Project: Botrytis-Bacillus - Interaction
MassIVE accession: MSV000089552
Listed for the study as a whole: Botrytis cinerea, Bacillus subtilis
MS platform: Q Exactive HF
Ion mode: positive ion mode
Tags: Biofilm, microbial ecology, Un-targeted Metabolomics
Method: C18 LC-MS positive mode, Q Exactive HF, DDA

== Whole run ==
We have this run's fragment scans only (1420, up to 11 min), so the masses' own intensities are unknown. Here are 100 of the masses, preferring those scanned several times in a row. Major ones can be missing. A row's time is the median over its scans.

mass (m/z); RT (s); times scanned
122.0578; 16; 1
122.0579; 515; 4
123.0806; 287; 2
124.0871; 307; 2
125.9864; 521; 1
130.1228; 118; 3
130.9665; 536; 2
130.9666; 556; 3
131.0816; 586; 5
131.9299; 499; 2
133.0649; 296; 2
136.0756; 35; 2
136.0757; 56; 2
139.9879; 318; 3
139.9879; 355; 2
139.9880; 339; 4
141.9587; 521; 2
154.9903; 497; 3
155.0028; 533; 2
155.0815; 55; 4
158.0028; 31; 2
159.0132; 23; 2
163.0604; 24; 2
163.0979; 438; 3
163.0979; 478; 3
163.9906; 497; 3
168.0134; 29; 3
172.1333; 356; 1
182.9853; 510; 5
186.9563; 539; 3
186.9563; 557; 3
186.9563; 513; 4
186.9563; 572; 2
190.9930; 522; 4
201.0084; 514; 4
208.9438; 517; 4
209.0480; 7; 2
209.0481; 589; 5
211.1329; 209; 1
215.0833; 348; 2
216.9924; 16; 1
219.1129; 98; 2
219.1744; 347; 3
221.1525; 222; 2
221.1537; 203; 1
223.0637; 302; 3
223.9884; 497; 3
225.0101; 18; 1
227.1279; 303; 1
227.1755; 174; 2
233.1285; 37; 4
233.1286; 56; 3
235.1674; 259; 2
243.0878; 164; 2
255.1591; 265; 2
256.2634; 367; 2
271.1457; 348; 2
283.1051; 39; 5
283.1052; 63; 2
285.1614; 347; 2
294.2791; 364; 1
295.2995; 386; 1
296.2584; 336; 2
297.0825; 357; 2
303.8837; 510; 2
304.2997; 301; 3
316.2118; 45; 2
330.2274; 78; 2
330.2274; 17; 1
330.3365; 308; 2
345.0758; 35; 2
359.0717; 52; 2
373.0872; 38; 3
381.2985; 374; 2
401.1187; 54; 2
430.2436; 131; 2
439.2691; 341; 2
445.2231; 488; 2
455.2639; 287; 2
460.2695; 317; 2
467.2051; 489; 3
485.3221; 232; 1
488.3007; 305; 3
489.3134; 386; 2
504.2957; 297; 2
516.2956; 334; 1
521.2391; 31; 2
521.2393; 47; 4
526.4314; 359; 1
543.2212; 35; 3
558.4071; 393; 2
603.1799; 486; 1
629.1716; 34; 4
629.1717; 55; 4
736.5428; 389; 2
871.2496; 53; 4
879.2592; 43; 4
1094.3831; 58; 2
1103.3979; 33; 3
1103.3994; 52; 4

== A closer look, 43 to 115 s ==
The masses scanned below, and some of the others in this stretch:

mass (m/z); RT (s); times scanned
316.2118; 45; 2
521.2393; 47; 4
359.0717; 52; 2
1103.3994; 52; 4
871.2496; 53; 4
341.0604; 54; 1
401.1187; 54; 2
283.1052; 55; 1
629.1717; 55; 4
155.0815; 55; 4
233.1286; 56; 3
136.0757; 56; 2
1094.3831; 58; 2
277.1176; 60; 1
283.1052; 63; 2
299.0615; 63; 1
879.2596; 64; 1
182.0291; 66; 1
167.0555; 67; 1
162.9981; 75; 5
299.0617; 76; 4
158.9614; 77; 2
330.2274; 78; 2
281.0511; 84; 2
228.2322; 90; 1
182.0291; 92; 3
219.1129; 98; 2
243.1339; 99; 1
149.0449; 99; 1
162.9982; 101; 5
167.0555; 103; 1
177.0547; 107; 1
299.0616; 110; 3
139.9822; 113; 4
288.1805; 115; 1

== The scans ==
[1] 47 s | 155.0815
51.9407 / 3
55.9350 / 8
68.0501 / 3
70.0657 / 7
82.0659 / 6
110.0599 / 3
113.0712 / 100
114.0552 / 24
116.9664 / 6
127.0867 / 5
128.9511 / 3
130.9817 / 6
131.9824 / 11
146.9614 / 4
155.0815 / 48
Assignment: Likely formula C7H10N2O2 ([M+H]+, ion C7H11N2O2+). (p = 0.85).
Fragment ions: m/z 155.0815 C7H11N2O2+ (precursor) | m/z 127.0867 C6H11N2O+ (CO lost) | m/z 114.0552 C5H8NO2+ (C2H3N lost) | m/z 113.0712 C5H9N2O+ (C2H2O lost) | m/z 82.0659 C5H8N+ (C2H3NO2 lost) | m/z 70.0657 C4H8N+ (C3H3NO2 lost)

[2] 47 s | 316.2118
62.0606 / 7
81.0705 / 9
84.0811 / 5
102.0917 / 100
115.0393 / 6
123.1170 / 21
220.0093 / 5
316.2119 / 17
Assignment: Likely formula C16H29NO5 ([M+H]+, ion C16H30NO5+). (p = 0.90). Class: Fatty Acyls.
Fragment ions: m/z 316.2119 C16H30NO5+ (precursor) | m/z 123.1170 C9H15+ | m/z 115.0393 C5H7O3+ | m/z 102.0917 C5H12NO+ | m/z 84.0811 C5H10N+ | m/z 81.0705 C6H9+ | m/z 62.0606 C2H8NO+
Possible structures for C16H29NO5 [M+H]+ (probability): 11% COC(=O)CCC(=O)OCCN1C(C)(C)CC(O)CC1(C)C | 3% CC1(C)CC(OC(=O)CCCC(=O)O)CC(C)(C)N1CCO (in silico) | 3% COC(=O)CCC(=O)OC1CC(C)(C)N(CCO)C(C)(C)C1 (in silico) | 83% something else

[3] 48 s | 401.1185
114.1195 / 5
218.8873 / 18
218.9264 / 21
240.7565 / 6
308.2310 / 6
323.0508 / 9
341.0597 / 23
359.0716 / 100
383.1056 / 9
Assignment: Neutral losses: C3H6 to 359.0716. Ranked ion formulas (unconfirmed): C28H17O3+, score 0.39. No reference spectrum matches.

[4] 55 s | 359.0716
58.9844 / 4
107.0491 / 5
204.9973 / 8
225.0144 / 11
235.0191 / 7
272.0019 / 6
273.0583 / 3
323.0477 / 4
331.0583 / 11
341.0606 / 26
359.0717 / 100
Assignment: Neutral losses: H2O to 341.0606. By mass alone: 107.0491 C7H7O+. No confident formula. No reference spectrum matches.

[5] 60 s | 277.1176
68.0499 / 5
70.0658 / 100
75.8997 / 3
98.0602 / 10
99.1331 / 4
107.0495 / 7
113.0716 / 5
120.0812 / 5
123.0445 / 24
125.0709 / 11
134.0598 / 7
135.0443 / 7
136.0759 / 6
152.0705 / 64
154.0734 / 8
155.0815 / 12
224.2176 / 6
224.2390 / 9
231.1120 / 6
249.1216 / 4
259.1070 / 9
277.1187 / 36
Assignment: [M+H]+ of C14H16N2O4; a weak lead is JS-3, O=C1NC(Cc2ccc(O)c(O)c2)C(=O)N2CCCC12 or something close to it. (p = 0.63). Class: Carboxylic acids and derivatives.
Fragment ions: m/z 277.1187 C14H17N2O4+ (precursor) | m/z 155.0815 C7H11N2O2+ | m/z 152.0705 C8H10NO2+ | m/z 136.0759 C8H10NO+ | m/z 135.0443 C8H7O2+ | m/z 134.0598 C8H8NO+ | m/z 125.0709 C6H9N2O+ | m/z 123.0445 C7H7O2+ | m/z 120.0812 C8H10N+ | m/z 113.0716 C5H9N2O+ | m/z 107.0495 C7H7O+ | m/z 98.0602 C5H8NO+ | m/z 70.0658 C4H8N+ | m/z 68.0499 C4H6N+

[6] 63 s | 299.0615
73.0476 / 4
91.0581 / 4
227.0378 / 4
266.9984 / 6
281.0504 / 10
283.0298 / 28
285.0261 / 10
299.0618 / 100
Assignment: Likely metal adduct ion. (p = 0.52)

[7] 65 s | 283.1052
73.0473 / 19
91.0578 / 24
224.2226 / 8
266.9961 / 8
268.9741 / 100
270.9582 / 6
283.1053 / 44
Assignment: Composition C14H16N2NaO3+; not identified further. This ion alone may not settle the call. Some main peaks are unassigned, so the spectrum may be mixed.

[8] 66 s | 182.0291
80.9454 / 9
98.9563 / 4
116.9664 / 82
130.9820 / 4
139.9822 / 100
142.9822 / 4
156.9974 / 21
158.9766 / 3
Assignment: Likely inorganic or metal-containing ion. (p = 0.80)

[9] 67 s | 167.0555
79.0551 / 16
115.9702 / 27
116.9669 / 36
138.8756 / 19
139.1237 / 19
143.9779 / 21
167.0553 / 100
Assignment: Likely inorganic or metal-containing ion. This scan alone may not settle the call. (p = 0.78)

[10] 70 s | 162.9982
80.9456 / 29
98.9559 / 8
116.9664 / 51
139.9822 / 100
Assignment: Likely inorganic or metal-containing ion. (p = 0.80)

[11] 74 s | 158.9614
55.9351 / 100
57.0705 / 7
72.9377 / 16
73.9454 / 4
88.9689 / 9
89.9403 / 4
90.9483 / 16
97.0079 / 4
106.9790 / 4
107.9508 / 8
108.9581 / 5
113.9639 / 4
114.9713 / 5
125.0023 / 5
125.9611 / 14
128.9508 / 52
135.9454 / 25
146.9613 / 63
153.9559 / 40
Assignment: Likely salt cluster ion. (p = 0.80)

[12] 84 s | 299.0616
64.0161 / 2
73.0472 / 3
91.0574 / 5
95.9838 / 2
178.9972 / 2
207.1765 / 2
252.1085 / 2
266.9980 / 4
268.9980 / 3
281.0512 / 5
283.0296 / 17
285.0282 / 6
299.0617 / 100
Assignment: Likely metal adduct ion. (p = 0.52)

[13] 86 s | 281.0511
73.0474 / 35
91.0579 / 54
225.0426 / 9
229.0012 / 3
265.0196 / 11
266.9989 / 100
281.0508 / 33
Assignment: Likely siloxane background ion. (p = 0.95)

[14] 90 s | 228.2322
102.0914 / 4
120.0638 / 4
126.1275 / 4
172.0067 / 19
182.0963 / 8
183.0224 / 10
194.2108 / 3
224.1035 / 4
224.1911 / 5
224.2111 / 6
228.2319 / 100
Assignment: Composition C14H30NO+; not identified further. This scan alone may not settle the call.

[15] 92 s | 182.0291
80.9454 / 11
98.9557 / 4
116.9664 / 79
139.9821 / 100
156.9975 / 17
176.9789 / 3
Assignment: Likely inorganic or metal-containing ion. (p = 0.80)

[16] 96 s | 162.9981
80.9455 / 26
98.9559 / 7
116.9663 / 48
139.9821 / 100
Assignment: Likely inorganic or metal-containing ion. (p = 0.80)

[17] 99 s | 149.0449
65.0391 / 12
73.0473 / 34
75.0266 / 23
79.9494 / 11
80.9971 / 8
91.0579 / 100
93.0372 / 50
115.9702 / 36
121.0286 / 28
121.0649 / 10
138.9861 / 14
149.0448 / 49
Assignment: No confident formula. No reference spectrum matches.

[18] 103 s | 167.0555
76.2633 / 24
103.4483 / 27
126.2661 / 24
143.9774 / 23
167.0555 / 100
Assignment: Likely inorganic or metal-containing ion. This scan alone may not settle the call. (p = 0.78)

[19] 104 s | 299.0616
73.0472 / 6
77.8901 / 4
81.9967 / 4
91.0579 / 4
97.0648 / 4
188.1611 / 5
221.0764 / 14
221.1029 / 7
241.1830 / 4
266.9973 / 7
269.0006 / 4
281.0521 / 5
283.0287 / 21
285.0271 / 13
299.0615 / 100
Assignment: Likely metal adduct ion. (p = 0.52)

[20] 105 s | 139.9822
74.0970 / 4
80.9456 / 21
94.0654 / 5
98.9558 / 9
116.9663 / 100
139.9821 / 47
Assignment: Likely inorganic or metal-containing ion. (p = 0.80)

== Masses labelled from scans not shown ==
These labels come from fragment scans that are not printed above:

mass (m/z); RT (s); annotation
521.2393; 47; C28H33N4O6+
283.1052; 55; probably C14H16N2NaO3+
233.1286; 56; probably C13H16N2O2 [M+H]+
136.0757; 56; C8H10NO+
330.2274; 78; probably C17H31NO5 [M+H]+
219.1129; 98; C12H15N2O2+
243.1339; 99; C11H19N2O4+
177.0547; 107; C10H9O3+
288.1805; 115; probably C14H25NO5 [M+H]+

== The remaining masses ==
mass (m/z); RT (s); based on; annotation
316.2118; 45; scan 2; probably C16H29NO5 [M+H]+
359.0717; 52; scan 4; unassigned
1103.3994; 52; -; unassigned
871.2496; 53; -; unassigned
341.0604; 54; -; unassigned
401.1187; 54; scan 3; unassigned
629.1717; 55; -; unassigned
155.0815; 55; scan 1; probably C7H10N2O2 [M+H]+
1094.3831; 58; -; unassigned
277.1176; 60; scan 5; tentatively JS-3 or an isomer, C14H16N2O4 [M+H]+
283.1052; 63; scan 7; probably C14H16N2NaO3+ (the spectrum may be mixed)
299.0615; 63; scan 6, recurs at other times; probably a metal adduct ion (perhaps background, or a peak's tail)
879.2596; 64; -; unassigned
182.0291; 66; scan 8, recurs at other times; probably an inorganic or metal-containing ion (perhaps background, or a peak's tail)
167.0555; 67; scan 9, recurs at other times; probably an inorganic or metal-containing ion (perhaps background, or a peak's tail)
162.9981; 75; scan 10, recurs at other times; probably an inorganic or metal-containing ion (perhaps background, or a peak's tail)
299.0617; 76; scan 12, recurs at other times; probably a metal adduct ion (perhaps background, or a peak's tail)
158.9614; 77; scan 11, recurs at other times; probably a salt cluster ion (perhaps background, or a peak's tail)
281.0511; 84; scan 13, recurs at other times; probably a siloxane background ion (perhaps background, or a peak's tail)
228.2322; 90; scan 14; probably C14H30NO+
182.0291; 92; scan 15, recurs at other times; probably an inorganic or metal-containing ion (perhaps background, or a peak's tail)
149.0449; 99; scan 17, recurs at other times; unassigned (perhaps background, or a peak's tail)
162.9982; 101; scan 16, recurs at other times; probably an inorganic or metal-containing ion (perhaps background, or a peak's tail)
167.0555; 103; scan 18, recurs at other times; probably an inorganic or metal-containing ion (perhaps background, or a peak's tail)
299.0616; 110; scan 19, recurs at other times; probably a metal adduct ion (perhaps background, or a peak's tail)
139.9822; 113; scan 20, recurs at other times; probably an inorganic or metal-containing ion (perhaps background, or a peak's tail)